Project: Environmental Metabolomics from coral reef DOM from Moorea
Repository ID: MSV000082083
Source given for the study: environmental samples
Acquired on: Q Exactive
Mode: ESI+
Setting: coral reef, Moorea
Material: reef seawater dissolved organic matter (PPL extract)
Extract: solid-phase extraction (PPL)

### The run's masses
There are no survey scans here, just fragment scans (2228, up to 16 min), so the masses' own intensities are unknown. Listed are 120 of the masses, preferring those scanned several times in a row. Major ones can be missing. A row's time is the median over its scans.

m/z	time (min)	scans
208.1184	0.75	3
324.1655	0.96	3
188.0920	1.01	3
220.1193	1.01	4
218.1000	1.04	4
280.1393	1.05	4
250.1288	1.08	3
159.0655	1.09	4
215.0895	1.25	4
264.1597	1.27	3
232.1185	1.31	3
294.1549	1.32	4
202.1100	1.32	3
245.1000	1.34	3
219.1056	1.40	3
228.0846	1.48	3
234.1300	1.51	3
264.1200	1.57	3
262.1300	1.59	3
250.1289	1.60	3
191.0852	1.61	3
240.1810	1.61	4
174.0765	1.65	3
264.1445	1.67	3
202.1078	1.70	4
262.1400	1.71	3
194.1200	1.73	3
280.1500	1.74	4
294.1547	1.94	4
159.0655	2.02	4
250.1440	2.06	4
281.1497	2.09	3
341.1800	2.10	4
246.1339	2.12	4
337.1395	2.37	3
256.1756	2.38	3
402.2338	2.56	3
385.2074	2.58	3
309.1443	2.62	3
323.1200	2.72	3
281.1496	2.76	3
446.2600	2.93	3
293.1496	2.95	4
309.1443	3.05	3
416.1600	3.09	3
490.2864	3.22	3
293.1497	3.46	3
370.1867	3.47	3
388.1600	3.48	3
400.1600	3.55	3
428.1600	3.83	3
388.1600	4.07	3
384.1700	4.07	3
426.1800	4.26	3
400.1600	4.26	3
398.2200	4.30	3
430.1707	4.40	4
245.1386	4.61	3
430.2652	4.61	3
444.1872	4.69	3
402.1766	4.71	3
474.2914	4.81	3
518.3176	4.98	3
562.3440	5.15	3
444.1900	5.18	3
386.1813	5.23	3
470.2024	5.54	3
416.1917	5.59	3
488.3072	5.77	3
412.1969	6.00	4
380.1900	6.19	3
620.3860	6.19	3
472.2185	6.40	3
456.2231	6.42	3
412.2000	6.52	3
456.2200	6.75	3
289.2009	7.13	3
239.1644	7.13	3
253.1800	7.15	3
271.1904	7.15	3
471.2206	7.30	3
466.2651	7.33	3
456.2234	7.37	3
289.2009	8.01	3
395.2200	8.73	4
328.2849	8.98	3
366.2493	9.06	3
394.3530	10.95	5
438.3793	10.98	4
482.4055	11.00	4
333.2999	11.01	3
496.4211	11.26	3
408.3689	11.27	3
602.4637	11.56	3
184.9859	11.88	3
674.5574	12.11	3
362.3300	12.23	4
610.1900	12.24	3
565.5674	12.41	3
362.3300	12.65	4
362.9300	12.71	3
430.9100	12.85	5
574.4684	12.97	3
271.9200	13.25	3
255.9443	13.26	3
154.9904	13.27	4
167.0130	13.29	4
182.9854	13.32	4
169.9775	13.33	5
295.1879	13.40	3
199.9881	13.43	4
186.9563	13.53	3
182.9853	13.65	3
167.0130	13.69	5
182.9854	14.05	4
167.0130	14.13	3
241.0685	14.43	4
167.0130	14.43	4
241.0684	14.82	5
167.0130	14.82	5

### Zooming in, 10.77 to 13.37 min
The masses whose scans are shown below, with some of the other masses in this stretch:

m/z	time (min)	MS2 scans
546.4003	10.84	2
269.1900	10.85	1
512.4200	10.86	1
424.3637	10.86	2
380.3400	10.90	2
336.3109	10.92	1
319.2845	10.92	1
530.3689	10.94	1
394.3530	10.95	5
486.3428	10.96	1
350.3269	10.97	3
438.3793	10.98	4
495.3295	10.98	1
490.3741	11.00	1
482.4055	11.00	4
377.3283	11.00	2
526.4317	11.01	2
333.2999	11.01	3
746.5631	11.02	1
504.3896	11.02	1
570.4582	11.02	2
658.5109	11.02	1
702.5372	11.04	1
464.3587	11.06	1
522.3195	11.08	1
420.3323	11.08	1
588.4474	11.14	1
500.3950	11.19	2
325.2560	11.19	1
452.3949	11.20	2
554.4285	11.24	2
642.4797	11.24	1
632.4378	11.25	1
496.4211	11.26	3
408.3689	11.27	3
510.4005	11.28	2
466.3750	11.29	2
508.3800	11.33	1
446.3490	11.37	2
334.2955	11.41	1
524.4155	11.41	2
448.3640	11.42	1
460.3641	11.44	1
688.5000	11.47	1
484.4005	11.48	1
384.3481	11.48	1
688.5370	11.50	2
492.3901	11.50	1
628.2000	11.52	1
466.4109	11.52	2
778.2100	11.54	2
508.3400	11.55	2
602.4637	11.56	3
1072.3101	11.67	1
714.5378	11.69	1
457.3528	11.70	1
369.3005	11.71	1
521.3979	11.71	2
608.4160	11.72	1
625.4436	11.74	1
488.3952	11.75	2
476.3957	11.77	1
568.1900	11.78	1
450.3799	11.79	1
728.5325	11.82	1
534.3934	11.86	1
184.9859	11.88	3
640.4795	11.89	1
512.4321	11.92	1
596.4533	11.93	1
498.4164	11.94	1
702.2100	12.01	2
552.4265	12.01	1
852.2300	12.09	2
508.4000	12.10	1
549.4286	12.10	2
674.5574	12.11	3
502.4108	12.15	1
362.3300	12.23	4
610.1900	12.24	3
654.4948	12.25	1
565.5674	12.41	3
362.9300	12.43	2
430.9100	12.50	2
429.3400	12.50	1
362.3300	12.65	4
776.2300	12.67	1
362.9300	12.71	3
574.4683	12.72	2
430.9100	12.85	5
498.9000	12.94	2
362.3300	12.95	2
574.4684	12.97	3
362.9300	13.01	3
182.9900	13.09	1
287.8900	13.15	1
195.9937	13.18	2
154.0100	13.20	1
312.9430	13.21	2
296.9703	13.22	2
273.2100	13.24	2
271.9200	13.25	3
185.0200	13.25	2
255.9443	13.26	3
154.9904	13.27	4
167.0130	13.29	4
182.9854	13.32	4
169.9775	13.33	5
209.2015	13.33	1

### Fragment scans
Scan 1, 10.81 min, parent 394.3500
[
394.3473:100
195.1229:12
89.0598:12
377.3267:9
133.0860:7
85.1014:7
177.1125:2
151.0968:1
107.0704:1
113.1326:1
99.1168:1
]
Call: Low-mass fragments fit 151.0968 C6H15O4+, 133.0860 C6H13O3+, 107.0704 C4H11O3+, 89.0598 C4H9O2+, 85.1014 C6H13+. Formula: undetermined. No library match.

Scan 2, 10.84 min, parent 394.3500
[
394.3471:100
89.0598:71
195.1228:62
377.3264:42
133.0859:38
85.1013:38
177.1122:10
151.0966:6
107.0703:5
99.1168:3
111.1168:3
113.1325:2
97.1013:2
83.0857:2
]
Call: Low-mass fragments fit 151.0966 C6H15O4+, 133.0859 C6H13O3+, 107.0703 C4H11O3+, 89.0598 C4H9O2+, 85.1013 C6H13+. Formula: undetermined. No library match.

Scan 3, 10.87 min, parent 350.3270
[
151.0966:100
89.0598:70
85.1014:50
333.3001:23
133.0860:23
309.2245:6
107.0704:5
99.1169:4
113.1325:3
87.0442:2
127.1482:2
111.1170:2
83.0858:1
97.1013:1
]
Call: [M+NH4]+ of C19H40O4; a weak lead is 2-[2-(2-tridecoxyethoxy)ethoxy]ethanol, CCCCCCCCCCCCCOCCOCCOCCO or something close to it.
Peak assignments: 85.1014 C6H13+; 99.1169 C7H15+; 107.0704 C4H11O3+; 151.0966 C6H15O4+; 333.3001 C19H41O4+ loss of NH3

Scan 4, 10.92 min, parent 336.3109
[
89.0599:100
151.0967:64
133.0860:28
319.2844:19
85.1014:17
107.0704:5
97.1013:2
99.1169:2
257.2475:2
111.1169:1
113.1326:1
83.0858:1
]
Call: [M+NH4]+ of C18H38O4; probably Triethylene Glycol Monododecyl Ether, CCCCCCCCCCCCOCCOCCOCCO or a near isomer.
Peak assignments: 85.1014 C6H13+; 107.0704 C4H11O3+; 151.0967 C6H15O4+; 319.2844 C18H39O4+ loss of NH3

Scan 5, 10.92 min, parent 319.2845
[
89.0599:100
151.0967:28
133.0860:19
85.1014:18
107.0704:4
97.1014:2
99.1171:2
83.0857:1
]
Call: Comes out with scan 4, and the two masses fit one molecule, C18H38O4, as [M+NH4]+ there and [M+H]+ here. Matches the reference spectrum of Triethylene Glycol Monododecyl Ether. Formula C18H38O4, ion [M+H]+, structure CCCCCCCCCCCCOCCOCCOCCO. Branching and double-bond position are not determined by this spectrum.
Peak assignments: 85.1014 C6H13+; 97.1014 C7H13+; 99.1171 C7H15+; 107.0704 C4H11O3+; 151.0967 C6H15O4+

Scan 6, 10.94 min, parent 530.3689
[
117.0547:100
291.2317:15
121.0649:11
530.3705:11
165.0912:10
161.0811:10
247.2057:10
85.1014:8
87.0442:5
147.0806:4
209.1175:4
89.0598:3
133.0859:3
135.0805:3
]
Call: [M+NH4]+ of C28H48O8; a weak lead is CCCCCCCCCc1ccc(OCCOCCOCCOCCOCCOCC(=O)OC)cc1 or something close to it.
Structure candidates for C28H48O8 [M+NH4]+, most likely first: CCCCCCCCCc1ccc(OCCOCCOCCOCCOCCOCC(=O)OC)cc1: 27%; CCCCCCC(C)(C)c1ccc(OCCOCCOCCOCCOCCOCC(=O)OC)cc1 (in silico): 9%; other: 64%
Peak assignments: 85.1014 C6H13+; 87.0442 C4H7O2+; 117.0547 C5H9O3+; 121.0649 C8H9O+; 147.0806 C10H11O+; 161.0811 C7H13O4+; 165.0912 C10H13O2+; 209.1175 C12H17O3+; 247.2057 C17H27O+; 291.2317 C19H31O2+; 530.3705 C28H52NO8+ (precursor)

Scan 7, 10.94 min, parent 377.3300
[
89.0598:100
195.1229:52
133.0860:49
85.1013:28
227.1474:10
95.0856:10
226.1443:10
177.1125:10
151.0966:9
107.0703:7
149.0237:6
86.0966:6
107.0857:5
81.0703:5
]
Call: Low-mass fragments fit 151.0966 C6H15O4+, 133.0860 C6H13O3+, 107.0857 C8H11+, 107.0703 C4H11O3+, 95.0856 C7H11+, 89.0598 C4H9O2+, 86.0966 C5H12N+, 85.1013 C6H13+. Formula: undetermined. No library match.

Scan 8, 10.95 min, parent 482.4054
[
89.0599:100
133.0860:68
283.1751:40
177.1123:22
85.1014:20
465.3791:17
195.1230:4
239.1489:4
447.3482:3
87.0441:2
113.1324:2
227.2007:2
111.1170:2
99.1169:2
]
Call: Ion C25H56NO7+, likely [M+NH4]+ of C25H52O7; structure open. Likely class: Organooxygen compounds.
Structure candidates for C25H52O7 [M+NH4]+, most likely first: CCCCCCCCCCCCCOCCOCCOCCOCCOCCOCCO: 27%; CCCCCCCCCCCC(C)OCCOCCOCCOCCOCCOCCO (in silico): 8%; other: 65%
Peak assignments: 85.1014 C6H13+; 195.1230 C8H19O5+; 239.1489 C10H23O6+; 283.1751 C12H27O7+; 465.3791 C25H53O7+ loss of NH3

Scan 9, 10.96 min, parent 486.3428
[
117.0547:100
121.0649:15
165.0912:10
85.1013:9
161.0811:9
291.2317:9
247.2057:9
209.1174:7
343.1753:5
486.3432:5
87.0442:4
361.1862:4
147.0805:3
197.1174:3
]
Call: [M+NH4]+ of C26H44O7; a weak lead is CCCCCCCCCc1ccc(OCCOCCOCCOCCOCC(=O)OC)cc1 or something close to it.
Peak assignments: 85.1013 C6H13+; 117.0547 C5H9O3+; 121.0649 C8H9O+; 161.0811 C7H13O4+; 165.0912 C10H13O2+; 209.1174 C12H17O3+; 247.2057 C17H27O+; 291.2317 C19H31O2+; 343.1753 C17H27O7+; 486.3432 C26H48NO7+ (precursor)

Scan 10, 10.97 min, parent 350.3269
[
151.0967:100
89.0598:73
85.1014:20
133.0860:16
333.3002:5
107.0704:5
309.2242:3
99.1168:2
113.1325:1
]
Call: [M+NH4]+ of C19H40O4; a weak lead is 2-[2-(2-tridecoxyethoxy)ethoxy]ethanol, CCCCCCCCCCCCCOCCOCCOCCO or something close to it.
Peak assignments: 85.1014 C6H13+; 107.0704 C4H11O3+; 151.0967 C6H15O4+; 333.3002 C19H41O4+ loss of NH3

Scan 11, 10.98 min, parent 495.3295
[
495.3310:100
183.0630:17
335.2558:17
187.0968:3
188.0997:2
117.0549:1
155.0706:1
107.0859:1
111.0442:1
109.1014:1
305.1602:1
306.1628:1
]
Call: Best ion formula, uncertain: C26H48NaO7+. A better scan would help confirm this.
Peak assignments: 107.0859 C8H11+; 109.1014 C8H13+; 111.0442 C6H7O2+; 117.0549 C5H9O3+; 155.0706 C8H11O3+; 183.0630 C7H12NaO4+; 187.0968 C9H15O4+; 305.1602 C14H25O7+; 335.2558 C19H36NaO3+; 495.3310 C26H48NaO7+ (precursor)

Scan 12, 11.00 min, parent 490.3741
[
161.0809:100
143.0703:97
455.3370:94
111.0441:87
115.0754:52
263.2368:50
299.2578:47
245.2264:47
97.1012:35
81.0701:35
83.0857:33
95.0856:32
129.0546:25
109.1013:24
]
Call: [M+NH4]+ of C26H48O7; a weak lead is CCCCCCCCC(O)C(CCCCCCCC(=O)OCC)OC(=O)CCCCC(=O)O or something close to it.
Peak assignments: 81.0701 C6H9+; 83.0857 C6H11+; 95.0856 C7H11+; 97.1012 C7H13+; 109.1013 C8H13+; 111.0441 C6H7O2+; 115.0754 C6H11O2+; 129.0546 C6H9O3+; 143.0703 C7H11O3+; 161.0809 C7H13O4+; 245.2264 C18H29+; 263.2368 C18H31O+; 299.2578 C18H35O3+; 455.3370 C26H47O6+ loss of H2O + NH3

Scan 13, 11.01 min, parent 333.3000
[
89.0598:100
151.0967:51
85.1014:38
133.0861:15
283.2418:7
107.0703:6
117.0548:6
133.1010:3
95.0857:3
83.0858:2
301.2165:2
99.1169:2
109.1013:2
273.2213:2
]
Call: Comes out with scan 3, and the two masses fit one molecule, C19H40O4, as [M+NH4]+ there and [M+H]+ here. [M+H]+ of C19H40O4; a weak lead is 2-[2-(2-tridecoxyethoxy)ethoxy]ethanol, CCCCCCCCCCCCCOCCOCCOCCO or something close to it.
Structure candidates for C19H40O4 [M+H]+, most likely first: 2-[2-(2-tridecoxyethoxy)ethoxy]ethanol, CCCCCCCCCCCCCOCCOCCOCCO: 18%; other: 82%
Peak assignments: 85.1014 C6H13+; 107.0703 C4H11O3+; 117.0548 C5H9O3+; 151.0967 C6H15O4+

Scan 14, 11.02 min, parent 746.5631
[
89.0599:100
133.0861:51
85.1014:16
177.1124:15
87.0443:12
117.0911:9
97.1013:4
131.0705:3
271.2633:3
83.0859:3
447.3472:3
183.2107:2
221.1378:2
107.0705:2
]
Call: [M+NH4]+ of C37H76O13; a weak lead is CCCCCCCCCCCCCOCCOCCOCCOCCOCCOCCOCCOCCOCCOCCOCCOCCO or something close to it.
Structure candidates for C37H76O13 [M+NH4]+, most likely first: CCCCCCCCCCCCCOCCOCCOCCOCCOCCOCCOCCOCCOCCOCCOCCOCCO: 37%; CC(C)CCCCCCCCCCOCCOCCOCCOCCOCCOCCOCCOCCOCCOCCOCCOCCO: 4%; other: 59%
Peak assignments: 85.1014 C6H13+; 87.0443 C4H7O2+; 89.0599 C4H9O2+; 117.0911 C6H13O2+; 133.0861 C6H13O3+; 177.1124 C8H17O4+

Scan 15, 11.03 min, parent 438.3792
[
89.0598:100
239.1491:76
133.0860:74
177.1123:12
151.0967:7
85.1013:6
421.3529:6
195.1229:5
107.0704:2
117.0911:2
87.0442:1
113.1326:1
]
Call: Ion C23H52NO6+, likely [M+NH4]+ of C23H48O6; structure open. Likely class: Organooxygen compounds.
Structure candidates for C23H48O6 [M+NH4]+, most likely first: 2-[2-[2-[2-(2-tridecoxyethoxy)ethoxy]ethoxy]ethoxy]ethanol, CCCCCCCCCCCCCOCCOCCOCCOCCOCCO: 20%; CCCCCCCCCCCC(C)OCCOCCOCCOCCOCCO (in silico): 11%; other: 69%
Peak assignments: 85.1013 C6H13+; 151.0967 C6H15O4+; 195.1229 C8H19O5+; 239.1491 C10H23O6+; 421.3529 C23H49O6+ loss of NH3

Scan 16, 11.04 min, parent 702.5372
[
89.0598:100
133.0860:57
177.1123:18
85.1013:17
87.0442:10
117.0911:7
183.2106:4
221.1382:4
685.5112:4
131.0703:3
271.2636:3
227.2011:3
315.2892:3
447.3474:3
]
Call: Ion C35H76NO12+, likely [M+NH4]+ of C35H72O12; structure open.
Structure candidates for C35H72O12 [M+NH4]+, most likely first: CCCCCCCCCCCCCOCCOCCOCCOCCOCCOCCOCCOCCOCCOCCOCCO: 47%; CC(C)CCCCCCCCCCOCCOCCOCCOCCOCCOCCOCCOCCOCCOCCOCCO: 4%; other: 49%
Peak assignments: 85.1013 C6H13+; 87.0442 C4H7O2+; 89.0598 C4H9O2+; 117.0911 C6H13O2+; 133.0860 C6H13O3+; 177.1123 C8H17O4+; 183.2106 C13H27+

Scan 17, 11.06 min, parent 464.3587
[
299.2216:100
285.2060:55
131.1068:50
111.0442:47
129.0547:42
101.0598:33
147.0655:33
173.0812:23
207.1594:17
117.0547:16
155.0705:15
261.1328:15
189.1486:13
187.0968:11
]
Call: Ion C24H50NO7+, likely [M+NH4]+ of C24H46O7; structure open.
Peak assignments: 101.0598 C5H9O2+; 111.0442 C6H7O2+; 117.0547 C5H9O3+; 129.0547 C6H9O3+; 131.1068 C7H15O2+; 147.0655 C6H11O4+; 155.0705 C8H11O3+; 173.0812 C8H13O4+; 187.0968 C9H15O4+; 189.1486 C10H21O3+; 207.1594 C10H23O4+

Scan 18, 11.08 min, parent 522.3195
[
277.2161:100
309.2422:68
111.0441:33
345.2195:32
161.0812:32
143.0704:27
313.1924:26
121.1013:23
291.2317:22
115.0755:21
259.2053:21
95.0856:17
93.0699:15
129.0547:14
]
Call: Low-mass fragments fit 161.0812 C7H13O4+, 143.0704 C7H11O3+, 129.0547 C6H9O3+, 121.1013 C9H13+, 115.0755 C6H11O2+, 111.0441 C6H7O2+, 95.0856 C7H11+, 93.0699 C7H9+. Candidate ion formulas, none certain: C25H49NO8P+ 0.41; C27H44N3O7+ 0.23. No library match.

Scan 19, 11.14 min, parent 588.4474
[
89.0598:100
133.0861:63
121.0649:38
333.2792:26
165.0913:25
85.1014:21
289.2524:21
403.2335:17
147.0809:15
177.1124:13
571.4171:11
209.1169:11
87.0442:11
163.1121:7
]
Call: [M+NH4]+ of C32H58O8; a weak lead is CCCCCCCCCCCCc1ccc(OCCOCCOCCOCCOCCOCCOCCO)cc1 or something close to it.
Structure candidates for C32H58O8 [M+NH4]+, most likely first: CCCCCCCCCCCCc1ccc(OCCOCCOCCOCCOCCOCCOCCO)cc1: 9%; CCCCCCCCCCC(C)c1ccc(OCCOCCOCCOCCOCCOCCOCCO)cc1 (in silico): 3%; other: 88%
Peak assignments: 85.1014 C6H13+; 87.0442 C4H7O2+; 121.0649 C8H9O+; 147.0809 C10H11O+; 163.1121 C11H15O+; 165.0913 C10H13O2+; 209.1169 C12H17O3+; 289.2524 C20H33O+; 403.2335 C20H35O8+

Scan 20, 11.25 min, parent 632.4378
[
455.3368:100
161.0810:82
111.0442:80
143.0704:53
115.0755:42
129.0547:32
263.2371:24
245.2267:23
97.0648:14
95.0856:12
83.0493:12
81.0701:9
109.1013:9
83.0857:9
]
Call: [M+NH4]+ of C33H58O10; a weak lead is CCCCCCCCCCCCCCCC(=O)OCC(COC(=O)CCCCC(=O)OC)OC(=O)CCCCC(=O)OC or something close to it.
Structure candidates for C33H58O10 [M+NH4]+, most likely first: CCCCCCCCCCCCCCCC(=O)OCC(COC(=O)CCCCC(=O)OC)OC(=O)CCCCC(=O)OC: 8%; C=C(CCCCCCCCCCCCCC)OOCC(COC(=O)CCCCC(=O)OC)OC(=O)CCCCC(=O)OC: 7%; other: 85%
Peak assignments: 81.0701 C6H9+; 83.0493 C5H7O+; 83.0857 C6H11+; 95.0856 C7H11+; 97.0648 C6H9O+; 109.1013 C8H13+; 111.0442 C6H7O2+; 115.0755 C6H11O2+; 129.0547 C6H9O3+; 143.0704 C7H11O3+; 161.0810 C7H13O4+; 245.2267 C18H29+; 263.2371 C18H31O+; 455.3368 C26H47O6+

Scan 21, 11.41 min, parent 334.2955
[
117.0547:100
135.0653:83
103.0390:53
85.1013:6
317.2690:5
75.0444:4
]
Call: Composition C18H40NO4+; not identified further.
Peak assignments: 85.1013 C6H13+; 103.0390 C4H7O3+; 117.0547 C5H9O3+; 135.0653 C5H11O4+; 317.2690 C18H37O4+ loss of NH3

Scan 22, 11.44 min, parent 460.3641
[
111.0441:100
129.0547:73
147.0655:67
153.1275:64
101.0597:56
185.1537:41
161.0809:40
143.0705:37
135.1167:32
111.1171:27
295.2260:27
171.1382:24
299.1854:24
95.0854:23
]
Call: Ion C25H50NO6+, likely [M+NH4]+ of C25H46O6; structure open.
Peak assignments: 95.0854 C7H11+; 101.0597 C5H9O2+; 111.0441 C6H7O2+; 111.1171 C8H15+; 129.0547 C6H9O3+; 135.1167 C10H15+; 143.0705 C7H11O3+; 147.0655 C6H11O4+; 153.1275 C10H17O+; 161.0809 C7H13O4+; 171.1382 C10H19O2+; 185.1537 C11H21O2+

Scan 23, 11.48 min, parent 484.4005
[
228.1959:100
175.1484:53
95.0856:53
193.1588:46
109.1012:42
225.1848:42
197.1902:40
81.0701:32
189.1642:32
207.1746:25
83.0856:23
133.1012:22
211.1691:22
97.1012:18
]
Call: Best ion formula, uncertain: C28H54NO5+.
Peak assignments: 81.0701 C6H9+; 83.0856 C6H11+; 95.0856 C7H11+; 97.1012 C7H13+; 109.1012 C8H13+; 133.1012 C10H13+; 175.1484 C13H19+; 189.1642 C14H21+; 193.1588 C13H21O+; 197.1902 C13H25O+; 207.1746 C14H23O+; 211.1691 C13H23O2+; 225.1848 C14H25O2+; 228.1959 C13H26NO2+

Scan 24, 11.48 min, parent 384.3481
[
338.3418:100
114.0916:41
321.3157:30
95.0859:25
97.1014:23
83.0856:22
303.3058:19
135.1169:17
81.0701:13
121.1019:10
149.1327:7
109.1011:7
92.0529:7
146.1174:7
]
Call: Ion C23H46NO3+, likely [M+H]+ of C23H45NO3; structure open.
Peak assignments: 81.0701 C6H9+; 83.0856 C6H11+; 95.0859 C7H11+; 97.1014 C7H13+; 109.1011 C8H13+; 114.0916 C6H12NO+; 121.1019 C9H13+; 135.1169 C10H15+; 146.1174 C7H16NO2+; 149.1327 C11H17+; 303.3058 C22H39+; 321.3157 C22H41O+ loss of CH5NO2; 338.3418 C22H44NO+ loss of CH2O2

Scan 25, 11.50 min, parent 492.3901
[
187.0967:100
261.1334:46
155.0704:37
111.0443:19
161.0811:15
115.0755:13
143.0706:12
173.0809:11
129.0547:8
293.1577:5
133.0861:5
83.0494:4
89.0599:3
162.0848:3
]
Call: Ion C26H54NO7+, likely [M+NH4]+ of C26H50O7; structure open.
Peak assignments: 83.0494 C5H7O+; 111.0443 C6H7O2+; 115.0755 C6H11O2+; 129.0547 C6H9O3+; 143.0706 C7H11O3+; 155.0704 C8H11O3+; 161.0811 C7H13O4+; 173.0809 C8H13O4+; 187.0967 C9H15O4+; 261.1334 C12H21O6+

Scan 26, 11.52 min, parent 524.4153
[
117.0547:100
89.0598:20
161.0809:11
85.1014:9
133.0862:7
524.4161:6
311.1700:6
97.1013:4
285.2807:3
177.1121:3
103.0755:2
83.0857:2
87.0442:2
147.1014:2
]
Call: Ion C27H58NO8+, likely [M+NH4]+ of C27H54O8; structure open.
Structure candidates for C27H54O8 [M+NH4]+, most likely first: CCCCCCCCCCCCCCOCCOCCOCCOCCOCCOCC(=O)OC (in silico): 21%; other: 79%
Peak assignments: 85.1014 C6H13+; 117.0547 C5H9O3+; 161.0809 C7H13O4+; 311.1700 C13H27O8+; 524.4161 C27H58NO8+ (precursor)

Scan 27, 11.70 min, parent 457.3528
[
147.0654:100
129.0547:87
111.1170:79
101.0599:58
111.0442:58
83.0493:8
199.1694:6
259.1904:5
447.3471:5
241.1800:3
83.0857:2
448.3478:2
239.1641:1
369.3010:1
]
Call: Ion C26H49O6+, likely [M+H]+ of C26H48O6; structure open.
Peak assignments: 83.0493 C5H7O+; 101.0599 C5H9O2+; 111.0442 C6H7O2+; 111.1170 C8H15+; 129.0547 C6H9O3+; 147.0654 C6H11O4+; 199.1694 C12H23O2+; 259.1904 C14H27O4+

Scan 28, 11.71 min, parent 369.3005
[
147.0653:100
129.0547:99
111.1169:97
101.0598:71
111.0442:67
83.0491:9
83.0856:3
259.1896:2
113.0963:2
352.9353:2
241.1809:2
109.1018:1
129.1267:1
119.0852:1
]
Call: Composition C22H41O4+; not identified further.
Peak assignments: 83.0491 C5H7O+; 101.0598 C5H9O2+; 111.0442 C6H7O2+; 111.1169 C8H15+; 129.0547 C6H9O3+; 147.0653 C6H11O4+

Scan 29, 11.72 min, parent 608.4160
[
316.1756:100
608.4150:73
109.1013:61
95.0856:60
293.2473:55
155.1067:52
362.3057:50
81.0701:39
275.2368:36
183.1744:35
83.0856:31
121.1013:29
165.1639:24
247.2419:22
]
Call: Composition C34H58NO8+; not identified further.
Peak assignments: 81.0701 C6H9+; 83.0856 C6H11+; 95.0856 C7H11+; 109.1013 C8H13+; 121.1013 C9H13+; 155.1067 C9H15O2+; 165.1639 C12H21+; 183.1744 C12H23O+; 247.2419 C18H31+; 275.2368 C19H31O+; 293.2473 C19H33O2+; 316.1756 C15H26NO6+; 362.3057 C23H40NO2+; 608.4150 C34H58NO8+ (precursor)

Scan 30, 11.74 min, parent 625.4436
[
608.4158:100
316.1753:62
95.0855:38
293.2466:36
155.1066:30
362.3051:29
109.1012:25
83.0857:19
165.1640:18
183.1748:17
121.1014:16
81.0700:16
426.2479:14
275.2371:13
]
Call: Ion C34H61N2O8+, likely [M+NH4]+ of C34H57NO8; structure open.
Peak assignments: 81.0700 C6H9+; 83.0857 C6H11+; 95.0855 C7H11+; 109.1012 C8H13+; 121.1014 C9H13+; 155.1066 C9H15O2+; 165.1640 C12H21+; 183.1748 C12H23O+; 275.2371 C19H31O+; 316.1753 C15H26NO6+; 362.3051 C23H40NO2+; 426.2479 C22H36NO7+; 608.4158 C34H58NO8+ loss of NH3

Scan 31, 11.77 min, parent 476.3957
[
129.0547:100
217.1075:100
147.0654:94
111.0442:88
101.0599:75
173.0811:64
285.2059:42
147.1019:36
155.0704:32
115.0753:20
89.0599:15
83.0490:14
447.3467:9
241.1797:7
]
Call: Ion C26H54NO6+, likely [M+NH4]+ of C26H50O6; structure open.
Peak assignments: 83.0490 C5H7O+; 101.0599 C5H9O2+; 111.0442 C6H7O2+; 115.0753 C6H11O2+; 129.0547 C6H9O3+; 147.0654 C6H11O4+; 147.1019 C7H15O3+; 155.0704 C8H11O3+; 173.0811 C8H13O4+; 217.1075 C10H17O5+; 241.1797 C14H25O3+

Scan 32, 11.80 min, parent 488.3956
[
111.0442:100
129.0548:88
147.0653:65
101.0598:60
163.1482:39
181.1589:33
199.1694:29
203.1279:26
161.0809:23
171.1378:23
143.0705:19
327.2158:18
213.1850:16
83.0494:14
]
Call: Ion C27H54NO6+, likely [M+NH4]+ of C27H50O6; structure open.
Peak assignments: 83.0494 C5H7O+; 101.0598 C5H9O2+; 111.0442 C6H7O2+; 129.0548 C6H9O3+; 143.0705 C7H11O3+; 147.0653 C6H11O4+; 161.0809 C7H13O4+; 163.1482 C12H19+; 171.1378 C10H19O2+; 181.1589 C12H21O+; 199.1694 C12H23O2+; 203.1279 C10H19O4+; 213.1850 C13H25O2+

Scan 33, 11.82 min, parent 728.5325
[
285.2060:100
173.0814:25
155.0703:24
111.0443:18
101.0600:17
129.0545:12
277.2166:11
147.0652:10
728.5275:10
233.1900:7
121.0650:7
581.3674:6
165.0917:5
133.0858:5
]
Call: Candidate ion formulas, none certain: C40H74NO10+ 0.81. If C40H74NO10+: fragments: 285.2060 C16H29O4+, 277.2166 C18H29O2+, 233.1900 C16H25O+, 173.0814 C8H13O4+, 165.0917 C10H13O2+, 155.0703 C8H11O3+, 147.0652 C6H11O4+, 129.0545 C6H9O3+, 121.0650 C8H9O+, 111.0443 C6H7O2+, 101.0600 C5H9O2+. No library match.

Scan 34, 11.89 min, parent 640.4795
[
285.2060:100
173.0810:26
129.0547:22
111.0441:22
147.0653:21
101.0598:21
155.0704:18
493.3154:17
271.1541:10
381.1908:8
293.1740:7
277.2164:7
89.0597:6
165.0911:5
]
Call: Ion C36H66NO8+, likely [M+NH4]+ of C36H62O8; structure open.
Peak assignments: 101.0598 C5H9O2+; 111.0441 C6H7O2+; 129.0547 C6H9O3+; 147.0653 C6H11O4+; 155.0704 C8H11O3+; 165.0911 C10H13O2+; 173.0810 C8H13O4+; 271.1541 C14H23O5+; 277.2164 C18H29O2+; 285.2060 C16H29O4+; 293.1740 C17H25O4+

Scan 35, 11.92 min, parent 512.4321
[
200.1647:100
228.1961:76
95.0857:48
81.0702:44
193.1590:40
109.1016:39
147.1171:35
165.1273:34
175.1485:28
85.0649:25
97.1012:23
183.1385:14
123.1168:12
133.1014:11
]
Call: Composition C30H58NO5+; not identified further.
Peak assignments: 81.0702 C6H9+; 85.0649 C5H9O+; 95.0857 C7H11+; 97.1012 C7H13+; 109.1016 C8H13+; 123.1168 C9H15+; 133.1014 C10H13+; 147.1171 C11H15+; 165.1273 C11H17O+; 175.1485 C13H19+; 183.1385 C11H19O2+; 193.1590 C13H21O+; 200.1647 C11H22NO2+; 228.1961 C13H26NO2+

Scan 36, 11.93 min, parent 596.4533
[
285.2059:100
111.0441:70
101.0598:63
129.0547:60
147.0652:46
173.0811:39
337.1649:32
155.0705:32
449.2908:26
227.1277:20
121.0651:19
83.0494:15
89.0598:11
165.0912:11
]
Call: Candidate ion formulas, none certain: C34H62NO7+ 0.80. If C34H62NO7+: fragment formulas: 285.2059 C16H29O4+, 227.1277 C12H19O4+, 173.0811 C8H13O4+, 165.0912 C10H13O2+, 155.0705 C8H11O3+, 147.0652 C6H11O4+, 129.0547 C6H9O3+, 121.0651 C8H9O+, 111.0441 C6H7O2+, 101.0598 C5H9O2+, 83.0494 C5H7O+. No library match.

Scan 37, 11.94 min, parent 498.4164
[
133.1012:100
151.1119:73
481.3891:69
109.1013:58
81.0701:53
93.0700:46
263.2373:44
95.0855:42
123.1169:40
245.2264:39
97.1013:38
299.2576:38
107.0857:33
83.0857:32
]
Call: Ion C29H56NO5+, likely [M+NH4]+ of C29H52O5; structure open.
Peak assignments: 81.0701 C6H9+; 83.0857 C6H11+; 93.0700 C7H9+; 95.0855 C7H11+; 97.1013 C7H13+; 107.0857 C8H11+; 109.1013 C8H13+; 123.1169 C9H15+; 133.1012 C10H13+; 151.1119 C10H15O+; 245.2264 C18H29+; 263.2373 C18H31O+; 299.2576 C18H35O3+; 481.3891 C29H53O5+ loss of NH3

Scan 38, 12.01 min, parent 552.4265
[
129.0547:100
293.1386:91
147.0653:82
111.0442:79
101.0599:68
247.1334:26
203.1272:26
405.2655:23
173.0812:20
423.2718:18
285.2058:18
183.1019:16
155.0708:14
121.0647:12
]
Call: Best ion formula, uncertain: C32H58NO6+.
Peak assignments: 101.0599 C5H9O2+; 111.0442 C6H7O2+; 121.0647 C8H9O+; 129.0547 C6H9O3+; 147.0653 C6H11O4+; 155.0708 C8H11O3+; 173.0812 C8H13O4+; 183.1019 C10H15O3+; 203.1272 C10H19O4+; 247.1334 C15H19O3+; 285.2058 C16H29O4+; 293.1386 C16H21O5+

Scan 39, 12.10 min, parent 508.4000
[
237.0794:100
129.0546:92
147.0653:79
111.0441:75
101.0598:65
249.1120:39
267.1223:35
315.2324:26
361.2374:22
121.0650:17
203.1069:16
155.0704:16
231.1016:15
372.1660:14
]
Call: Best ion formula, uncertain: C30H54NO5+.
Peak assignments: 101.0598 C5H9O2+; 111.0441 C6H7O2+; 121.0650 C8H9O+; 129.0546 C6H9O3+; 147.0653 C6H11O4+; 155.0704 C8H11O3+; 203.1069 C13H15O2+; 231.1016 C14H15O3+; 249.1120 C14H17O4+; 267.1223 C14H19O5+

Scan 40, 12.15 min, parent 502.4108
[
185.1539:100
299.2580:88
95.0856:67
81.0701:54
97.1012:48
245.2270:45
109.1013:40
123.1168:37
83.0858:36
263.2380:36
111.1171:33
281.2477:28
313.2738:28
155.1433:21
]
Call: Best ion formula, uncertain: C28H56NO6+.
Peak assignments: 81.0701 C6H9+; 83.0858 C6H11+; 95.0856 C7H11+; 97.1012 C7H13+; 109.1013 C8H13+; 111.1171 C8H15+; 123.1168 C9H15+; 155.1433 C10H19O+; 185.1539 C11H21O2+; 245.2270 C18H29+; 263.2380 C18H31O+; 281.2477 C18H33O2+; 299.2580 C18H35O3+; 313.2738 C19H37O3+

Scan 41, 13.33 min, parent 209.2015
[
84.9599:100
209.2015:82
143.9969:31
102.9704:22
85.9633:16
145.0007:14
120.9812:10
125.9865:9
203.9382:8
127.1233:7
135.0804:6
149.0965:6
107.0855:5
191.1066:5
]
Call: Best ion formula, uncertain: C13H25N2+. This spectrum alone may not be enough to confirm it. Much of the strong signal is not assigned to this ion.

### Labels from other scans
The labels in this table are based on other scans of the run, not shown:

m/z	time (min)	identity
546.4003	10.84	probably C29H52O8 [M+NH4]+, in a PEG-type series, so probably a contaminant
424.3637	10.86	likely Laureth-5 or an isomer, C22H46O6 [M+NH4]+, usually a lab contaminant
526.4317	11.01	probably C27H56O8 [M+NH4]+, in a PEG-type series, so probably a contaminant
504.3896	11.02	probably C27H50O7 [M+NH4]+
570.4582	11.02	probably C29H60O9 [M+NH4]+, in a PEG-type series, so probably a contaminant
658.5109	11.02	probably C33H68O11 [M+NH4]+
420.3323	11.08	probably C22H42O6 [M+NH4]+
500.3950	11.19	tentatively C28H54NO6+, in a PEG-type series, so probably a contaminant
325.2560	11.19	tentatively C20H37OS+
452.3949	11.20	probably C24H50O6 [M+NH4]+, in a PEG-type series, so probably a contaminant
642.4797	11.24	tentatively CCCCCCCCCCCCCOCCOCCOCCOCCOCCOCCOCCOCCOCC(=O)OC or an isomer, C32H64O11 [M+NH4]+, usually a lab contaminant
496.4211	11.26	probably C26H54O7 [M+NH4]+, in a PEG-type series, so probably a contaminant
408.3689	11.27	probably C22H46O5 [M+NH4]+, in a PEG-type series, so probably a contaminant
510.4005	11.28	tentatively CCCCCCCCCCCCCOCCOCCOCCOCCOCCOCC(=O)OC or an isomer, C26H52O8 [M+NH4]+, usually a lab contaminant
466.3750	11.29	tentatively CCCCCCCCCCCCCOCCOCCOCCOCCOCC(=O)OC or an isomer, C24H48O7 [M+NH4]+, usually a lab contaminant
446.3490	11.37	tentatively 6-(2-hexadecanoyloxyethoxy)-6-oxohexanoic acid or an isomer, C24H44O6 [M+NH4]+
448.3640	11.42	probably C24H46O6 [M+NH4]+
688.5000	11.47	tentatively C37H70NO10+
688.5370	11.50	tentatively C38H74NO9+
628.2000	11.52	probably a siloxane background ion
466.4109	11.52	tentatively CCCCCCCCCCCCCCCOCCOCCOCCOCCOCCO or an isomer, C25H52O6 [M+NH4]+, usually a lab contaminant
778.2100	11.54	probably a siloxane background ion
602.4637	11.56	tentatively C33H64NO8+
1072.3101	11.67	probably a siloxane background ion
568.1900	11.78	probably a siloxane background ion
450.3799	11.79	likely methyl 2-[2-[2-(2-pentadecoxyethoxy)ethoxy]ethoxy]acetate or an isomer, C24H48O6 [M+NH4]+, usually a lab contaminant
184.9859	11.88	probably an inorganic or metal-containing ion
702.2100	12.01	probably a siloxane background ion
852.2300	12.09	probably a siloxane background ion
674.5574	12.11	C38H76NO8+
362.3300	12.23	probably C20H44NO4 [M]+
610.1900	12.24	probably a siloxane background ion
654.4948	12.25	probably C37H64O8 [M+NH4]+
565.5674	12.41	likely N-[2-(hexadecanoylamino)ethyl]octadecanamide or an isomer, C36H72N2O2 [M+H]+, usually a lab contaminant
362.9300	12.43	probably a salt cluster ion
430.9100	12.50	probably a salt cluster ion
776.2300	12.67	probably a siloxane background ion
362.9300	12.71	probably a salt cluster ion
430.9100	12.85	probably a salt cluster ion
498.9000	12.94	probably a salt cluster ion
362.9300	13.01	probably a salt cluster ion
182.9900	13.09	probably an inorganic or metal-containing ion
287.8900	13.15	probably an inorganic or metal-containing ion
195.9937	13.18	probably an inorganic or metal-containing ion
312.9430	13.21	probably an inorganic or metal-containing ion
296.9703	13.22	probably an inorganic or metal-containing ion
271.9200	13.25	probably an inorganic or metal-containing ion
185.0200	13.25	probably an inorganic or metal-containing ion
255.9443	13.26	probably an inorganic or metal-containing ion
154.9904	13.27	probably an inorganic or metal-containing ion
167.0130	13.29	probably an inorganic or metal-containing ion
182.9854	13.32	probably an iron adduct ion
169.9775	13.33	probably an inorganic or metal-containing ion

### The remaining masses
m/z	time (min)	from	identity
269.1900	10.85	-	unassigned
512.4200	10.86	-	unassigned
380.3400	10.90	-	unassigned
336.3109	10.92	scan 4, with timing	probably [M+NH4]+ of the molecule that gives 319.2845 (putatively Triethylene Glycol Monododecyl Ether or an isomer), usually a lab contaminant
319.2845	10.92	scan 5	putatively Triethylene Glycol Monododecyl Ether or an isomer, C18H38O4 [M+H]+, usually a lab contaminant
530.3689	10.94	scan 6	tentatively CCCCCCCCCc1ccc(OCCOCCOCCOCCOCCOCC(=O)OC)cc1 or an isomer, C28H48O8 [M+NH4]+, usually a lab contaminant
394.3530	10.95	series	probably a PEG-type polymer or detergent, in a series with steps of C2H4O
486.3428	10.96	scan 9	tentatively CCCCCCCCCc1ccc(OCCOCCOCCOCCOCC(=O)OC)cc1 or an isomer, C26H44O7 [M+NH4]+, usually a lab contaminant
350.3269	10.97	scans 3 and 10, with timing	probably [M+NH4]+ of the molecule that gives 333.2999 (tentatively 2-[2-(2-tridecoxyethoxy)ethoxy]ethanol or an isomer), usually a lab contaminant
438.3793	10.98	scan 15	probably C23H48O6 [M+NH4]+, in a PEG-type series, so probably a contaminant
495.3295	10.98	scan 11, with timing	probably [M+Na]+ of the molecule that gives 490.3741 (C26H48O7)
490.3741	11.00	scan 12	tentatively CCCCCCCCC(O)C(CCCCCCCC(=O)OCC)OC(=O)CCCCC(=O)O or an isomer, C26H48O7 [M+NH4]+
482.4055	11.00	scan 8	probably C25H52O7 [M+NH4]+, in a PEG-type series, so probably a contaminant
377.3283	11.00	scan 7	unassigned
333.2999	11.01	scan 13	tentatively 2-[2-(2-tridecoxyethoxy)ethoxy]ethanol or an isomer, C19H40O4 [M+H]+, usually a lab contaminant
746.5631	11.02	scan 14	tentatively CCCCCCCCCCCCCOCCOCCOCCOCCOCCOCCOCCOCCOCCOCCOCCOCCO or an isomer, C37H76O13 [M+NH4]+, usually a lab contaminant
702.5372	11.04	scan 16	probably C35H72O12 [M+NH4]+
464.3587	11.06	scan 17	probably C24H46O7 [M+NH4]+
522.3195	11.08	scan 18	unassigned
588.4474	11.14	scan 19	tentatively CCCCCCCCCCCCc1ccc(OCCOCCOCCOCCOCCOCCOCCO)cc1 or an isomer, C32H58O8 [M+NH4]+, usually a lab contaminant
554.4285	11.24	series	probably a PEG-type polymer or detergent, in a series with steps of C2H4O
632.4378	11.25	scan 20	tentatively CCCCCCCCCCCCCCCC(=O)OCC(COC(=O)CCCCC(=O)OC)OC(=O)CCCCC(=O)OC or an isomer, C33H58O10 [M+NH4]+
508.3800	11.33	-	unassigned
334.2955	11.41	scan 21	C18H40NO4+, in a PEG-type series, so probably a contaminant
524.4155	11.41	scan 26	probably C27H54O8 [M+NH4]+, in a PEG-type series, so probably a contaminant
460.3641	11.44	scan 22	probably C25H46O6 [M+NH4]+
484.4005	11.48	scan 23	tentatively C28H54NO5+
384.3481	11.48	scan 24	probably C23H45NO3 [M+H]+
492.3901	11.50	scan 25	probably C26H50O7 [M+NH4]+
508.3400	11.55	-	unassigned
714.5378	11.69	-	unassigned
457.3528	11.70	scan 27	probably C26H48O6 [M+H]+
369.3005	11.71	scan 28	C22H41O4+
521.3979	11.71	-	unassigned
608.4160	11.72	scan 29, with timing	probably [M+H]+ of the molecule that gives 625.4436 (C34H57NO8)
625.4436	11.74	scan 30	probably C34H57NO8 [M+NH4]+
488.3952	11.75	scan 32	probably C27H50O6 [M+NH4]+
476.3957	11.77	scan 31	probably C26H50O6 [M+NH4]+
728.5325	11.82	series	probably a PEG-type polymer or detergent, in a series with steps of C2H4O
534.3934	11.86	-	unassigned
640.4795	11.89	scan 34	probably C36H62O8 [M+NH4]+, in a PEG-type series, so probably a contaminant
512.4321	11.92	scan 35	C30H58NO5+
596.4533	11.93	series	probably a PEG-type polymer or detergent, in a series with steps of C2H4O
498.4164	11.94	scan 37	probably C29H52O5 [M+NH4]+
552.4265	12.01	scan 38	tentatively C32H58NO6+, in a PEG-type series, so probably a contaminant
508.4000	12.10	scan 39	tentatively C30H54NO5+, in a PEG-type series, so probably a contaminant
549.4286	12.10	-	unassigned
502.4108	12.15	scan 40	tentatively C28H56NO6+
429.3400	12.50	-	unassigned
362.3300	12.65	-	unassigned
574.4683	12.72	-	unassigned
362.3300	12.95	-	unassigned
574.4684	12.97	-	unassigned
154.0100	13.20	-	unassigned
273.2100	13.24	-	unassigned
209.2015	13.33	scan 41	tentatively C13H25N2+ (the spectrum may be mixed)

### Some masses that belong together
- At 10.92 min, 2 masses probably come from one molecule, putatively Triethylene Glycol Monododecyl Ether or an isomer (C18H38O4), usually a lab contaminant: 319.2845 [M+H]+ and 336.3109 [M+NH4]+.
- At 11.00 min, 2 masses probably come from one molecule, tentatively CCCCCCCCC(O)C(CCCCCCCC(=O)OCC)OC(=O)CCCCC(=O)O or an isomer (C26H48O7): 490.3741 [M+NH4]+ and 495.3295 [M+Na]+.
- At 11.01 min, 2 masses probably come from one molecule, tentatively 2-[2-(2-tridecoxyethoxy)ethoxy]ethanol or an isomer (C19H40O4), usually a lab contaminant: 333.2999 [M+H]+ and 350.3269 [M+NH4]+.
- At 11.74 min, 2 masses probably come from one molecule, C34H57NO8: 625.4436 [M+NH4]+ and 608.4160 [M+H]+.